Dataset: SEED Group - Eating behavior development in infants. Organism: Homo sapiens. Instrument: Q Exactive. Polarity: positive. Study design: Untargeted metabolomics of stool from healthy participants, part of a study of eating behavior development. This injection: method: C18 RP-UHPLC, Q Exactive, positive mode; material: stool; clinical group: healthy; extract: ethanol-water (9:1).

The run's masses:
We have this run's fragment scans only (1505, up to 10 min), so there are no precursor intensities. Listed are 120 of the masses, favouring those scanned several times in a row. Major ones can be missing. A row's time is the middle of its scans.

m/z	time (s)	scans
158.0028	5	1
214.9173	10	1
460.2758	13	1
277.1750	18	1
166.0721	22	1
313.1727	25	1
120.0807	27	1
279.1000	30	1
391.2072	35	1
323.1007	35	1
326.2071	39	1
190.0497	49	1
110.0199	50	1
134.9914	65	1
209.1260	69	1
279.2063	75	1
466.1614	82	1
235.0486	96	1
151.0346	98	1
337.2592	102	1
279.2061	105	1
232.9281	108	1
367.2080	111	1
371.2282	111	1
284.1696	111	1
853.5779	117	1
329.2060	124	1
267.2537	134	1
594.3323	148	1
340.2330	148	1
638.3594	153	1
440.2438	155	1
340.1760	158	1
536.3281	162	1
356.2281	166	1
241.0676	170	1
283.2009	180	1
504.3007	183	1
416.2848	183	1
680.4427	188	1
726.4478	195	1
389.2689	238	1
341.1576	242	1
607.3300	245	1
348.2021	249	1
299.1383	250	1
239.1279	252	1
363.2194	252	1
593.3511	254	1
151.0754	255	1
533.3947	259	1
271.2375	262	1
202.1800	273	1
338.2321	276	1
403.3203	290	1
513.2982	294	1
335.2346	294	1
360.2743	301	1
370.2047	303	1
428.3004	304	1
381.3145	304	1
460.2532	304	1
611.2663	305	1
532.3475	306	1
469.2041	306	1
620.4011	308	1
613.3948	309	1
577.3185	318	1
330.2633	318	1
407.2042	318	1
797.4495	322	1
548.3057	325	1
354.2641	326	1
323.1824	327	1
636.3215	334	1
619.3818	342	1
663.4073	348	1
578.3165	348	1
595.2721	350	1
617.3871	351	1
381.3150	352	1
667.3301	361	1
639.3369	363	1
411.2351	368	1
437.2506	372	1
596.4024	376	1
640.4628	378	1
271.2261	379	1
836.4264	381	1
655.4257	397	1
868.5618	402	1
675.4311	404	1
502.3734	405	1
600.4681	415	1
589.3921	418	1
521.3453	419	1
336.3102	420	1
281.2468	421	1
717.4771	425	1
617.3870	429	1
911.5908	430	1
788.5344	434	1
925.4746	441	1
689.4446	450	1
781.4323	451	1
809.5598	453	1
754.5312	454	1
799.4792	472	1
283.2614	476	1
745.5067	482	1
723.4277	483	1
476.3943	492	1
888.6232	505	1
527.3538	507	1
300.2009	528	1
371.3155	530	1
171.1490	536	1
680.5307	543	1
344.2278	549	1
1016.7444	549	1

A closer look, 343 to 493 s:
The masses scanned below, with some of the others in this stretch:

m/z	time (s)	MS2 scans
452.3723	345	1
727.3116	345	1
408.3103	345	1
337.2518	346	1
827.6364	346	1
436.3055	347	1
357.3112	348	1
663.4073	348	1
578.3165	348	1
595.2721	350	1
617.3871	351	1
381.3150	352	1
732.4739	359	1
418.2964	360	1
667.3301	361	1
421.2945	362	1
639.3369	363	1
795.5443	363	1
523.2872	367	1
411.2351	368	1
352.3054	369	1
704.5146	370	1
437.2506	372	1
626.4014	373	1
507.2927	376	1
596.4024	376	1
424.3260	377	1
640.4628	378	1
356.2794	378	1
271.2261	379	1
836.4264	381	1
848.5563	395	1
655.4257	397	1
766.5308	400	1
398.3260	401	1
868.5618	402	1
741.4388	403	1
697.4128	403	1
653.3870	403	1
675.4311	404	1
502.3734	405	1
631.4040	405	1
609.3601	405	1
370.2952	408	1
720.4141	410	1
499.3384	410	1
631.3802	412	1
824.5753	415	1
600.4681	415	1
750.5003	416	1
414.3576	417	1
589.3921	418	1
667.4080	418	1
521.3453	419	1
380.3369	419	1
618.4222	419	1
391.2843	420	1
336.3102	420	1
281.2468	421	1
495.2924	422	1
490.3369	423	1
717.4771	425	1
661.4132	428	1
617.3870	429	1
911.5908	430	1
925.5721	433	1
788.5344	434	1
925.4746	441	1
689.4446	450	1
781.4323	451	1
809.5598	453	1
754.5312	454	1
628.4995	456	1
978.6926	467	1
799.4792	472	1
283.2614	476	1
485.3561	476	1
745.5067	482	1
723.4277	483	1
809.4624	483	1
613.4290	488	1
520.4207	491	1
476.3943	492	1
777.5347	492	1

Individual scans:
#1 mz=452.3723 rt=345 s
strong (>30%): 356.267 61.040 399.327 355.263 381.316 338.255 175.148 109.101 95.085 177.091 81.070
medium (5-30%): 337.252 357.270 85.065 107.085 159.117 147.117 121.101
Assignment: Likely formula C27H46O4 ([M+NH4]+, ion C27H50NO4+). (p = 0.84). Class: Steroids and steroid derivatives. A better scan would help confirm this.
Chance of each structure for C27H46O4 [M+NH4]+:
Bile acid, CCC1C(O)C2C3CCC(C(C)CC(C)C(=O)O)C3(C)CCC2C2(C)CCC(O)CC12: 0.07
3beta,7beta-Dihydroxy-5beta-cholestan-26-oic acid, CC(CCCC(C)C1CCC2C3C(O)CC4CC(O)CCC4(C)C3CCC12C)C(=O)O: 0.07
CC(CCC(O)C(C)(C)O)C1CCC2C3C(O)CC4CC(=O)CCC4(C)C3CCC12C: 0.04
something else: 0.82
Peak formulas, by exact mass:
399.327 = C27H43O2+
381.316 = C27H41O+
177.091 = C11H13O2+
175.148 = C13H19+
159.117 = C12H15+
147.117 = C11H15+
121.101 = C9H13+
109.101 = C8H13+
107.085 = C8H11+
95.085 = C7H11+
85.065 = C5H9O+
81.070 = C6H9+

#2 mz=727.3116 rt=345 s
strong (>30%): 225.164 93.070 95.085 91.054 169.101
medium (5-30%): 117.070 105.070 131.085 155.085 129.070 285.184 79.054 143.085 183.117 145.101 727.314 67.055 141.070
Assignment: Tentative formulas, best first: C30H51N2O18+ 0.55; C42H47O11+ 0.31. Assuming C30H51N2O18+: peaks explained: 285.184 C19H25O2+, 225.164 C17H21+, 183.117 C14H15+, 169.101 C13H13+, 155.085 C12H11+, 145.101 C11H13+, 143.085 C11H11+, 141.070 C11H9+, 131.085 C10H11+, 129.070 C10H9+, 117.070 C9H9+, 105.070 C8H9+, 95.085 C7H11+, 93.070 C7H9+, 91.054 C7H7+, 79.054 C6H7+, 67.055 C5H7+. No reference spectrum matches.

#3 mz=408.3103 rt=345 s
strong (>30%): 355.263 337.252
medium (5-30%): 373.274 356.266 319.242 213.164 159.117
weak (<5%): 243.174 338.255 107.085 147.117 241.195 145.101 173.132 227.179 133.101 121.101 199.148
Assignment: [M+NH4]+ of C24H38O4; a weak lead is 7alpha-hydroxy-3-oxo-5beta-cholan-24-oate, CC(CCC(=O)O)C1CCC2C3C(O)CC4CC(=O)CCC4(C)C3CCC12C or something close to it. (p = 0.68). Class: Steroids and steroid derivatives.
Peak formulas, by exact mass:
373.274 = C24H37O3+
355.263 = C24H35O2+
337.252 = C24H33O+
319.242 = C24H31+
213.164 = C16H21+
159.117 = C12H15+

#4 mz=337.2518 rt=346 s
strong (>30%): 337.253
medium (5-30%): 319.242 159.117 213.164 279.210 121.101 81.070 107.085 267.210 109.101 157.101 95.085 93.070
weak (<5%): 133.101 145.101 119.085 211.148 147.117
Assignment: Tentative composition C24H33O+. (p = 0.59).
Peak formulas, by exact mass:
337.253 = C24H33O+ precursor
319.242 = C24H31+
279.210 = C21H27+
267.210 = C20H27+
213.164 = C16H21+
211.148 = C16H19+
159.117 = C12H15+
157.101 = C12H13+
147.117 = C11H15+
145.101 = C11H13+
121.101 = C9H13+
119.085 = C9H11+
109.101 = C8H13+
107.085 = C8H11+
95.085 = C7H11+
93.070 = C7H9+
81.070 = C6H9+

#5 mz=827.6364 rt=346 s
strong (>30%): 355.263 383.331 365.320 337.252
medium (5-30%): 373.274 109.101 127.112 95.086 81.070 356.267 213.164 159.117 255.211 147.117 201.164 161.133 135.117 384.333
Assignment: Probably CAR 16:1;O, C23H43NO5, as [2M+H]+. This ion alone may not settle the call. (p = 0.73).
Peak formulas, by exact mass:
383.331 = C27H43O+
373.274 = C24H37O3+
365.320 = C27H41+
355.263 = C24H35O2+
337.252 = C24H33O+
255.211 = C19H27+
213.164 = C16H21+
201.164 = C15H21+
161.133 = C12H17+
159.117 = C12H15+
147.117 = C11H15+
135.117 = C10H15+
127.112 = C8H15O+
109.101 = C8H13+
95.086 = C7H11+
81.070 = C6H9+

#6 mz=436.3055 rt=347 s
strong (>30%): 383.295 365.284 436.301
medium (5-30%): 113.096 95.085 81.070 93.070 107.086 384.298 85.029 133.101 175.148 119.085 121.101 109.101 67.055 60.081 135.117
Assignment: Ion formula C25H42NO5+; adduct and structure open. A better scan would help confirm this.

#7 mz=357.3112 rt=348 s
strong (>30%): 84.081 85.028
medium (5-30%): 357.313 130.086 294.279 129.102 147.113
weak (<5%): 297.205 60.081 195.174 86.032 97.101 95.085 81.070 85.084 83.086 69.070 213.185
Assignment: Likely formula C20H40N2O3 ([M+H]+, ion C20H41N2O3+). (p = 0.73). Class: Carboxylic acids and derivatives.
Chance of each structure for C20H40N2O3 [M+H]+:
N6-myristoyl lysine, CCCCCCCCCCCCCC(=O)NCCCCC(N)C(=O)O: 0.21
Lys-C14:0, CCCCCCCCCCCCCC(=O)NC(CCCCN)C(=O)O: 0.05
something else: 0.74
Peak formulas, by exact mass:
357.313 = C20H41N2O3+ precursor
294.279 = C19H36NO+
147.113 = C6H15N2O2+
130.086 = C6H12NO2+
129.102 = C6H13N2O+
85.028 = C4H5O2+
84.081 = C5H10N+
60.081 = C3H10N+

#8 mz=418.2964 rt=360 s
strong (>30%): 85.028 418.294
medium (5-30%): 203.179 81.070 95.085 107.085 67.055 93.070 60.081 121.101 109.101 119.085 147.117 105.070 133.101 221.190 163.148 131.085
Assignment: acylcarnitine; CAR 18:5; C25H39NO4; [M+H]+. The chain is known only by its carbons and double bonds.
Peak formulas, by exact mass:
418.294 = C25H40NO4+ precursor
221.190 = C15H25O+
203.179 = C15H23+
163.148 = C12H19+
147.117 = C11H15+
131.085 = C10H11+
121.101 = C9H13+
119.085 = C9H11+
109.101 = C8H13+
107.085 = C8H11+
105.070 = C8H9+
95.085 = C7H11+
93.070 = C7H9+
85.028 = C4H5O2+
81.070 = C6H9+
67.055 = C5H7+
60.081 = C3H10N+

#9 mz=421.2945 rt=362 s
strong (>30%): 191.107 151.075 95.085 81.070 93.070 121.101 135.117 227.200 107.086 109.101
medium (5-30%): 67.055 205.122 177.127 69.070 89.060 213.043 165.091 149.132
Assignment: Formula only (level 4): ion C25H41O5+; adduct uncertain.
Peak formulas, by exact mass:
227.200 = C14H27O2+
205.122 = C13H17O2+
191.107 = C12H15O2+
177.127 = C12H17O+
165.091 = C10H13O2+
151.075 = C9H11O2+
149.132 = C11H17+
135.117 = C10H15+
121.101 = C9H13+
109.101 = C8H13+
107.086 = C8H11+
95.085 = C7H11+
93.070 = C7H9+
81.070 = C6H9+
69.070 = C5H9+
67.055 = C5H7+

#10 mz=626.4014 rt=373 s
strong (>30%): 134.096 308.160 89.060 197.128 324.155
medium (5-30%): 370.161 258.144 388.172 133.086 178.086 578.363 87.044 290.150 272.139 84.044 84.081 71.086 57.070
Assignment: By mass alone: 134.096 C9H12N+, 89.060 C4H9O2+, 87.044 C4H7O2+, 84.081 C5H10N+, 84.044 C4H6NO+, 71.086 C5H11+, 57.070 C4H9+. Tentative formulas, best first: C32H56N3O9+ 0.34. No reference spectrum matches.

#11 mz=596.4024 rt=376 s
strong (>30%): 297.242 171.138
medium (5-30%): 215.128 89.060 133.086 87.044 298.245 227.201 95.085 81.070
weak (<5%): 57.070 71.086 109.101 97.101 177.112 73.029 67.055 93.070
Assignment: By mass alone: 95.085 C7H11+, 89.060 C4H9O2+, 87.044 C4H7O2+, 81.070 C6H9+. Tentative formulas, best first: C29H58NO11+ 0.09. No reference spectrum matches.

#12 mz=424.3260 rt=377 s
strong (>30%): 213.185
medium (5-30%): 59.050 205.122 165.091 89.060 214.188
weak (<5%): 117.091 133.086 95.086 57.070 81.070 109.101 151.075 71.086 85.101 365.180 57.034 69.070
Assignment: Tentative formulas, best first: C21H46NO7+ 0.58. The first would be C21H42O7 as [M+NH4]+. Assuming C21H46NO7+: assigned product ions: 213.185 C13H25O2+, 205.122 C13H17O2+, 165.091 C10H13O2+, 117.091 C6H13O2+, 89.060 C4H9O2+, 59.050 C3H7O+. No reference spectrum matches.

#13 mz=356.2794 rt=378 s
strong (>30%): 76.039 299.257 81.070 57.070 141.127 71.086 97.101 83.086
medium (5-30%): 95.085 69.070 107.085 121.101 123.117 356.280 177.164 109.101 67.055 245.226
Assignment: Level 3: related to FA 18:1 amide of glycine, with +O (+15.9949 Da). Formula C20H37NO4, [M+H]+. The link is tentative.
Peak formulas, by exact mass:
356.280 = C20H38NO4+ precursor
299.257 = C18H35O3+
141.127 = C9H17O+
123.117 = C9H15+
121.101 = C9H13+
109.101 = C8H13+
107.085 = C8H11+
97.101 = C7H13+
95.085 = C7H11+
83.086 = C6H11+
81.070 = C6H9+
76.039 = C2H6NO2+
71.086 = C5H11+
69.070 = C5H9+
67.055 = C5H7+
57.070 = C4H9+

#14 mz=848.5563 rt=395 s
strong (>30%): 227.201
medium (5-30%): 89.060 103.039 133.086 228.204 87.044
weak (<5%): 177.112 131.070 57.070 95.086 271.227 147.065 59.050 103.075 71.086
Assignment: Likely formula C40H78O17 ([M+NH4]+, ion C40H82NO17+). (p = 0.94). Class: Carboxylic acids and derivatives.
Chance of each structure for C40H78O17 [M+NH4]+:
CCCCCCCCCCCC(=O)OCCOCCOCCOCCOCCOCCOCCOCCOCCOCCOCCOCCOCCOCC(=O)O (in silico): 0.19
something else: 0.81
Peak formulas, by exact mass:
227.201 = C14H27O2+
103.039 = C4H7O3+
89.060 = C4H9O2+
87.044 = C4H7O2+

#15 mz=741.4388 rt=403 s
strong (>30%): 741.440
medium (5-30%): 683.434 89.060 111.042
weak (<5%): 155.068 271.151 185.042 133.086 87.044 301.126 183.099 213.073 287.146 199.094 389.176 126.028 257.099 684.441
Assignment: Likely formula C37H66O13 ([M+Na]+, ion C37H66NaO13+). (p = 0.91).
Chance of each structure for C37H66O13 [M+Na]+:
CCCCCCCCCc1ccc(OCCOCCOCCOCCOCCOCCOCCOCCOCCOCCOCC(=O)O)cc1: 0.44
CCC(C)CCC(CC)c1ccc(OCCOCCOCCOCCOCCOCCOCCOCCOCCOCCOCC(=O)O)cc1: 0.05
something else: 0.51
Peak formulas, by exact mass:
741.440 = C37H66NaO13+ precursor
301.126 = C12H22NaO7+
287.146 = C12H24NaO6+
271.151 = C12H24NaO5+
257.099 = C10H18NaO6+
213.073 = C8H14NaO5+
199.094 = C8H16NaO4+
185.042 = C6H10NaO5+
183.099 = C8H16NaO3+
155.068 = C6H12NaO3+
111.042 = C4H8NaO2+
89.060 = C4H9O2+
87.044 = C4H7O2+

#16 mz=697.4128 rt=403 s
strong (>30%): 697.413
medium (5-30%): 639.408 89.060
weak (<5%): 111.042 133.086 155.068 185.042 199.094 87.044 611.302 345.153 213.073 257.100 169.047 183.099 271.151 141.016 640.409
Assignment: Likely formula C35H62O12 ([M+Na]+, ion C35H62NaO12+). (p = 0.98).
Chance of each structure for C35H62O12 [M+Na]+:
CCCCCCCCCc1ccc(OCCOCCOCCOCCOCCOCCOCCOCCOCCOCC(=O)O)cc1: 0.12
CC(C)(C)CC(C)(C)c1ccc(OCCOCCCOCCOCCOCCOCCOCCOCCOCCOCC(=O)O)cc1 (in silico): 0.03
something else: 0.85
Peak formulas, by exact mass:
697.413 = C35H62NaO12+ precursor
611.302 = C29H48NaO12+
271.151 = C12H24NaO5+
257.100 = C10H18NaO6+
213.073 = C8H14NaO5+
199.094 = C8H16NaO4+
185.042 = C6H10NaO5+
183.099 = C8H16NaO3+
169.047 = C6H10NaO4+
155.068 = C6H12NaO3+
141.016 = C4H6NaO4+
111.042 = C4H8NaO2+
89.060 = C4H9O2+
87.044 = C4H7O2+

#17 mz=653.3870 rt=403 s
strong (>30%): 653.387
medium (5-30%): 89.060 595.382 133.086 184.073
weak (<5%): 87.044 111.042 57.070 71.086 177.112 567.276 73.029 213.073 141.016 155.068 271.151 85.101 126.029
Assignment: By mass alone: 89.060 C4H9O2+, 87.044 C4H7O2+, 85.101 C6H13+, 73.029 C3H5O2+, 71.086 C5H11+, 57.070 C4H9+. Tentative formulas, best first: C33H58NaO11+ 0.22. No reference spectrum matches.

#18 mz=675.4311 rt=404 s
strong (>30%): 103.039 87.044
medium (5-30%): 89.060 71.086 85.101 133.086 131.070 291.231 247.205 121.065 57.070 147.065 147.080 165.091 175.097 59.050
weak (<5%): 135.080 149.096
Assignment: Elutes with scan 16, and the two masses fit one molecule, C35H62O12, as [M+Na]+ there and [M+H]+ here. Tentatively CCCCCCCCCc1ccc(OCCOCCOCCOCCOCCOCCOCCOCCOCCOCC(=O)O)cc1 (C35H62O12, [M+H]+). (p = 0.58). Class: Phenol ethers.
Chance of each structure for C35H62O12 [M+H]+:
CCCCCCCCCc1ccc(OCCOCCOCCOCCOCCOCCOCCOCCOCCOCC(=O)O)cc1: 0.58
CCC(C)CCC(CC)c1ccc(OCCOCCOCCOCCOCCOCCOCCOCCOCCOCC(=O)O)cc1: 0.04
something else: 0.38
Peak formulas, by exact mass:
291.231 = C19H31O2+
247.205 = C17H27O+
175.097 = C8H15O4+
165.091 = C10H13O2+
149.096 = C10H13O+
147.080 = C10H11O+
147.065 = C6H11O4+
135.080 = C9H11O+
131.070 = C6H11O3+
121.065 = C8H9O+
103.039 = C4H7O3+
89.060 = C4H9O2+
87.044 = C4H7O2+
85.101 = C6H13+
71.086 = C5H11+
59.050 = C3H7O+
57.070 = C4H9+

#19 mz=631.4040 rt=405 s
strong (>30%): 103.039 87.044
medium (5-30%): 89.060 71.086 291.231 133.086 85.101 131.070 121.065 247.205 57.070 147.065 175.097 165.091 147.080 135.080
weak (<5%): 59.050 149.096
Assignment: Likely formula C33H58O11 ([M+H]+, ion C33H59O11+). (p = 0.99).
Chance of each structure for C33H58O11 [M+H]+:
CCCCCCCCCc1ccc(OCCOCCOCCOCCOCCOCCOCCOCCOCC(=O)O)cc1 (in silico): 0.20
something else: 0.80
Peak formulas, by exact mass:
291.231 = C19H31O2+
247.205 = C17H27O+
175.097 = C8H15O4+
165.091 = C10H13O2+
147.080 = C10H11O+
147.065 = C6H11O4+
135.080 = C9H11O+
131.070 = C6H11O3+
121.065 = C8H9O+
103.039 = C4H7O3+
89.060 = C4H9O2+
87.044 = C4H7O2+
85.101 = C6H13+
71.086 = C5H11+
59.050 = C3H7O+
57.070 = C4H9+

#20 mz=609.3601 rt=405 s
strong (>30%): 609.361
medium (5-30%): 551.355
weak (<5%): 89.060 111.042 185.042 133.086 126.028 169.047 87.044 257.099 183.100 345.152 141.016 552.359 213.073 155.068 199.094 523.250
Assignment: Likely formula C31H54O10 ([M+Na]+, ion C31H54NaO10+). (p = 0.96). Class: Benzene and substituted derivatives.
Chance of each structure for C31H54O10 [M+Na]+:
CCCCCCCCCc1ccc(OCCOCCOCCOCCOCCOCCOCCOCC(=O)O)cc1: 0.26
something else: 0.74
Peak formulas, by exact mass:
609.361 = C31H54NaO10+ precursor
523.250 = C25H40NaO10+
345.152 = C14H26NaO8+
257.099 = C10H18NaO6+
213.073 = C8H14NaO5+
199.094 = C8H16NaO4+
185.042 = C6H10NaO5+
183.100 = C8H16NaO3+
169.047 = C6H10NaO4+
155.068 = C6H12NaO3+
141.016 = C4H6NaO4+
111.042 = C4H8NaO2+
89.060 = C4H9O2+
87.044 = C4H7O2+

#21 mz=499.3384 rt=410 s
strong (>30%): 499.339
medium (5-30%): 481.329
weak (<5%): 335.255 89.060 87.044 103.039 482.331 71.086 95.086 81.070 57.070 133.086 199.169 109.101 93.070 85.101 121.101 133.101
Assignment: Likely formula C29H48O5 ([M+Na]+, ion C29H48NaO5+). (p = 0.91). Class: Prenol lipids.
Chance of each structure for C29H48O5 [M+Na]+:
CC1=C(C)C(=O)C(CCC(C)(O)CCCC(C)CCCC(C)CCCC(C)C(=O)O)=C(C)C1=O: 0.21
Cc1c(C)c2c(c(C)c1O)CCC(C)(CCCC(C)CCCC(C)(O)CCCC(C)C(=O)O)O2 (in silico): 0.09
something else: 0.70
Peak formulas, by exact mass:
499.339 = C29H48NaO5+ precursor
481.329 = C29H46NaO4+
335.255 = C19H36NaO3+
199.169 = C12H23O2+
121.101 = C9H13+
109.101 = C8H13+
103.039 = C4H7O3+
95.086 = C7H11+
93.070 = C7H9+
87.044 = C4H7O2+
85.101 = C6H13+
81.070 = C6H9+
71.086 = C5H11+
57.070 = C4H9+

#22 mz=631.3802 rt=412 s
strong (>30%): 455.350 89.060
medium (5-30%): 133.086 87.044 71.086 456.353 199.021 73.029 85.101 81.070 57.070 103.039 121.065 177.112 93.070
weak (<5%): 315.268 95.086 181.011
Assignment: Likely formula C34H56O9 ([M+Na]+, ion C34H56NaO9+). (p = 0.96).
Peak formulas, by exact mass:
455.350 = C28H48NaO3+
315.268 = C22H35O+
199.021 = C6H8NaO6+
181.011 = C6H6NaO5+
121.065 = C8H9O+
103.039 = C4H7O3+
95.086 = C7H11+
93.070 = C7H9+
87.044 = C4H7O2+
85.101 = C6H13+
81.070 = C6H9+
73.029 = C3H5O2+
71.086 = C5H11+
57.070 = C4H9+

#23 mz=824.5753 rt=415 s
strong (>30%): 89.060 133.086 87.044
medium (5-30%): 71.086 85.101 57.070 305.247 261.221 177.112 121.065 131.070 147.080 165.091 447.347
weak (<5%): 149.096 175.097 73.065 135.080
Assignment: Likely formula C42H78O14 ([M+NH4]+, ion C42H82NO14+). (p = 0.89).
Chance of each structure for C42H78O14 [M+NH4]+:
CCCCCCCCCCc1ccc(OCCOCCOCCOCCOCCOCCOCCOCCOCCOCCOCCOCCOCCO)cc1 (in silico): 0.13
something else: 0.87
Peak formulas, by exact mass:
447.347 = C28H47O4+
305.247 = C20H33O2+
261.221 = C18H29O+
177.112 = C8H17O4+
175.097 = C8H15O4+
165.091 = C10H13O2+
149.096 = C10H13O+
147.080 = C10H11O+
135.080 = C9H11O+
131.070 = C6H11O3+
121.065 = C8H9O+
89.060 = C4H9O2+
87.044 = C4H7O2+
85.101 = C6H13+
73.065 = C4H9O+
71.086 = C5H11+
57.070 = C4H9+

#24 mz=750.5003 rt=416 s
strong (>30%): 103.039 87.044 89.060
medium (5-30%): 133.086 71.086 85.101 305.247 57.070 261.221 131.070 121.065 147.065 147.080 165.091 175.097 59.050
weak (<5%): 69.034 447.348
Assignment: Likely formula C38H68O13 ([M+NH4]+, ion C38H72NO13+). (p = 0.94). Class: Benzene and substituted derivatives.
Chance of each structure for C38H68O13 [M+NH4]+:
CCC(C)(C)c1ccc(OCCOCCOCCOCCOCCOCCOCCOCCOCCOCCOCC(=O)O)c(C(C)(C)CC)c1 (in silico): 0.15
something else: 0.85
Peak formulas, by exact mass:
305.247 = C20H33O2+
261.221 = C18H29O+
175.097 = C8H15O4+
165.091 = C10H13O2+
147.080 = C10H11O+
147.065 = C6H11O4+
131.070 = C6H11O3+
121.065 = C8H9O+
103.039 = C4H7O3+
89.060 = C4H9O2+
87.044 = C4H7O2+
85.101 = C6H13+
71.086 = C5H11+
69.034 = C4H5O+
59.050 = C3H7O+
57.070 = C4H9+

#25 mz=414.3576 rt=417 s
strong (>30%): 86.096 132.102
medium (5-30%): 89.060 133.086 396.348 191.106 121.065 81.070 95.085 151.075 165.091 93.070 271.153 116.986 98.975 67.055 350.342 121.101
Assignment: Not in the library, but it fragments like 3-hydroxyhexadecanoyl leucine (CCCCCCCCCCCCCC(O)CC(=O)NC(CC(C)C)C(=O)O) offset by +28.0313 = +C2H4. Formula C24H47NO4, [M+H]+. The link is tentative.
Peak formulas, by exact mass:
396.348 = C24H46NO3+
350.342 = C23H44NO+
132.102 = C6H14NO2+
121.101 = C9H13+
95.085 = C7H11+
93.070 = C7H9+
86.096 = C5H12N+
81.070 = C6H9+
67.055 = C5H7+

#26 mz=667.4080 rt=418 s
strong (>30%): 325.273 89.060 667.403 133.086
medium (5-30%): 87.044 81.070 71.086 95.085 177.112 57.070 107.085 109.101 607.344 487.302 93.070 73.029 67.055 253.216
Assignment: By mass alone: 109.101 C8H13+, 107.085 C8H11+, 95.085 C7H11+, 93.070 C7H9+, 89.060 C4H9O2+, 87.044 C4H7O2+, 81.070 C6H9+, 73.029 C3H5O2+, 71.086 C5H11+, 67.055 C5H7+, 57.070 C4H9+. Formula: undetermined. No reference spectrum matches.

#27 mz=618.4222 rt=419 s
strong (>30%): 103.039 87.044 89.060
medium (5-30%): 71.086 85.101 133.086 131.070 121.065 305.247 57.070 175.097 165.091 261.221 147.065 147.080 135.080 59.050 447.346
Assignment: Likely formula C32H56O10 ([M+NH4]+, ion C32H60NO10+). (p = 0.90). Class: Benzene and substituted derivatives.
Chance of each structure for C32H56O10 [M+NH4]+:
CCC(C)(C)c1ccc(OCCOCCOCCOCCOCCOCCOCCOCC(=O)O)c(C(C)(C)CC)c1 (in silico): 0.11
something else: 0.89
Peak formulas, by exact mass:
305.247 = C20H33O2+
261.221 = C18H29O+
175.097 = C8H15O4+
165.091 = C10H13O2+
147.080 = C10H11O+
147.065 = C6H11O4+
135.080 = C9H11O+
131.070 = C6H11O3+
121.065 = C8H9O+
103.039 = C4H7O3+
89.060 = C4H9O2+
87.044 = C4H7O2+
85.101 = C6H13+
71.086 = C5H11+
59.050 = C3H7O+
57.070 = C4H9+

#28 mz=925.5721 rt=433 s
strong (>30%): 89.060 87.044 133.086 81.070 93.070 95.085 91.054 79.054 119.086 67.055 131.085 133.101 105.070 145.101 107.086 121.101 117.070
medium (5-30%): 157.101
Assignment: By mass alone: 157.101 C12H13+, 145.101 C11H13+, 131.085 C10H11+, 121.101 C9H13+, 119.086 C9H11+, 117.070 C9H9+, 107.086 C8H11+, 105.070 C8H9+, 95.085 C7H11+, 93.070 C7H9+, 91.054 C7H7+, 89.060 C4H9O2+, 87.044 C4H7O2+, 81.070 C6H9+, 79.054 C6H7+, 67.055 C5H7+. Formula: undetermined. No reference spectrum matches.

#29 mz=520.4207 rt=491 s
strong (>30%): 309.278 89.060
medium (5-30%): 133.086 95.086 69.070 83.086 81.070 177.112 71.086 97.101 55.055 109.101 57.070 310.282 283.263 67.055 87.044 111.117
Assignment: Likely formula C28H54O7 ([M+NH4]+, ion C28H58NO7+). (p = 0.94). Class: Fatty Acyls.
Peak formulas, by exact mass:
283.263 = C18H35O2+
111.117 = C8H15+
109.101 = C8H13+
97.101 = C7H13+
95.086 = C7H11+
87.044 = C4H7O2+
83.086 = C6H11+
81.070 = C6H9+
71.086 = C5H11+
69.070 = C5H9+
67.055 = C5H7+
57.070 = C4H9+
55.055 = C4H7+

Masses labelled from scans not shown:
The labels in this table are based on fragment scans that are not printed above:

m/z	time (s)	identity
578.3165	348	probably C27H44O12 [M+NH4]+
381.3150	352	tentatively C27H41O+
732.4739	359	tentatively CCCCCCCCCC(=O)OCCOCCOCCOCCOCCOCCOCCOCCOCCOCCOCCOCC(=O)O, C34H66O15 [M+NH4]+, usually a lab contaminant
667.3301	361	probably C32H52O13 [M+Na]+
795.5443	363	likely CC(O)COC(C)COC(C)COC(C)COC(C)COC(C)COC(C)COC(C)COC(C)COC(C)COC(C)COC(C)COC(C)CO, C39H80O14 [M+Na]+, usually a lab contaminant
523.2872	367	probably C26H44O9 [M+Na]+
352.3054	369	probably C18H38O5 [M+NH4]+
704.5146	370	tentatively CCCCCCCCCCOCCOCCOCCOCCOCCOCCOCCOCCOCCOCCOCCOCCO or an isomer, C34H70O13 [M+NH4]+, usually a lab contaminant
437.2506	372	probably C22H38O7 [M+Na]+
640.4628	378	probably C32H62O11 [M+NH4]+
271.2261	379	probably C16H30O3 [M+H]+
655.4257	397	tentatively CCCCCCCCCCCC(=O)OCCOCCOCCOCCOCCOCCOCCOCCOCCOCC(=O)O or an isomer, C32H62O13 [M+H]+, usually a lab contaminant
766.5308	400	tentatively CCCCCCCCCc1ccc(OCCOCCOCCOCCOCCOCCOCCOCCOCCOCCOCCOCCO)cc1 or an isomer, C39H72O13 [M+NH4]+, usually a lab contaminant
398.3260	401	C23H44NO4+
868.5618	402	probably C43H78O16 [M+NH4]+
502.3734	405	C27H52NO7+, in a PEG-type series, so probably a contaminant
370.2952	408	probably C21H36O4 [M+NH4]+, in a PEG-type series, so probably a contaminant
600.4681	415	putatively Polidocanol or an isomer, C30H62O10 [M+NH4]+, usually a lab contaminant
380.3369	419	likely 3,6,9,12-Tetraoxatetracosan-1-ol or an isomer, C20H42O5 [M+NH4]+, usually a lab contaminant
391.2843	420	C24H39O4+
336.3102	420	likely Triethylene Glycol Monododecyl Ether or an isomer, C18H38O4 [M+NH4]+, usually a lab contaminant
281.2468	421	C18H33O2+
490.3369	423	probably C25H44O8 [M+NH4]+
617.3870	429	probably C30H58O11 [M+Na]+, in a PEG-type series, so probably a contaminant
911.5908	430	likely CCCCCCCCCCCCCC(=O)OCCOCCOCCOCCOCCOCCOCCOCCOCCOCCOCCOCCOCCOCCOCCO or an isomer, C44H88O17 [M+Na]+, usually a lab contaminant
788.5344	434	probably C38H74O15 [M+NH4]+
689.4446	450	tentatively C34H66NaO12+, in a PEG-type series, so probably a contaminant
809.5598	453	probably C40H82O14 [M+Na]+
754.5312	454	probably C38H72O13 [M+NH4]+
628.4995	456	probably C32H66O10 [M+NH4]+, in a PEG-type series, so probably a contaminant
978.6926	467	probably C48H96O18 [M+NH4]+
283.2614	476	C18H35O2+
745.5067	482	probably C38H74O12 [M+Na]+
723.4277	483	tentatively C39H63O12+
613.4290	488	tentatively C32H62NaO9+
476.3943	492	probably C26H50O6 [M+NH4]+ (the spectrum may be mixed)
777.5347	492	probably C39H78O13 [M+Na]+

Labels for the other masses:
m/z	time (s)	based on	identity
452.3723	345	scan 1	probably C27H46O4 [M+NH4]+
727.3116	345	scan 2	not assigned
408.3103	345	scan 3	tentatively 7alpha-hydroxy-3-oxo-5beta-cholan-24-oate or an isomer, C24H38O4 [M+NH4]+
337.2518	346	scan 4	tentatively C24H33O+
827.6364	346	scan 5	likely CAR 16:1;O, C23H43NO5 [2M+H]+
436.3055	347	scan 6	probably C25H42NO5+
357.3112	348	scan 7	probably C20H40N2O3 [M+H]+
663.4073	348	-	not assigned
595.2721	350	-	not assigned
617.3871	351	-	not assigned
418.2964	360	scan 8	CAR 18:5, C25H39NO4 [M+H]+
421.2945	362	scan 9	C25H41O5+
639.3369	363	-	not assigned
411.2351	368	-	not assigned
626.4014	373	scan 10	not assigned
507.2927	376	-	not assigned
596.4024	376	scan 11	not assigned
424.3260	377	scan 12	not assigned
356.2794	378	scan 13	probably C20H37NO4 [M+H]+
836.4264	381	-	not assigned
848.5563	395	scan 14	probably C40H78O17 [M+NH4]+
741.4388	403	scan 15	probably C37H66O13 [M+Na]+, in a PEG-type series, so probably a contaminant
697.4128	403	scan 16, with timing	probably [M+Na]+ of the molecule that gives 675.4311 (C35H62O12), usually a lab contaminant
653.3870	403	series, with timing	probably [M+Na]+ of the molecule that gives 631.4040 (C33H58O11)
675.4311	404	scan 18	tentatively CCCCCCCCCc1ccc(OCCOCCOCCOCCOCCOCCOCCOCCOCCOCC(=O)O)cc1, C35H62O12 [M+H]+, usually a lab contaminant
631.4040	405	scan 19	probably C33H58O11 [M+H]+
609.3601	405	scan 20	probably C31H54O10 [M+Na]+, in a PEG-type series, so probably a contaminant
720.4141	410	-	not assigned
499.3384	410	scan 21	probably C29H48O5 [M+Na]+
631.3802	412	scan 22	probably C34H56O9 [M+Na]+
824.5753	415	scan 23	probably C42H78O14 [M+NH4]+
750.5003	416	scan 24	probably C38H68O13 [M+NH4]+
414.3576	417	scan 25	probably C24H47NO4 [M+H]+
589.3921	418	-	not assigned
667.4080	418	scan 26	not assigned
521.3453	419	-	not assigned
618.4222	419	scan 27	probably C32H56O10 [M+NH4]+
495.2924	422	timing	probably [M+Na]+ of the molecule that gives 490.3369 (C25H44O8)
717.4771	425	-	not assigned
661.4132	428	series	probably an ethoxylated polymer, in a series 44.026 Da apart in neutral mass
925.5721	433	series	probably an ethoxylated polymer, in a series 44.026 Da apart in neutral mass
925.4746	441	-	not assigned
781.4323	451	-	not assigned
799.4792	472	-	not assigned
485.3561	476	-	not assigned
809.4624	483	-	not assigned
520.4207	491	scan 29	probably C28H54O7 [M+NH4]+

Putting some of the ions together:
- At 404 s, 2 masses probably come from one molecule, tentatively CCCCCCCCCc1ccc(OCCOCCOCCOCCOCCOCCOCCOCCOCCOCC(=O)O)cc1 (C35H62O12), usually a lab contaminant: 675.4311 [M+H]+ and 697.4128 [M+Na]+.
- At 405 s, 2 masses probably come from one molecule, C33H58O11: 631.4040 [M+H]+ and 653.3870 [M+Na]+.
- At 423 s, 2 masses probably come from one molecule, C25H44O8: 490.3369 [M+NH4]+ and 495.2924 [M+Na]+.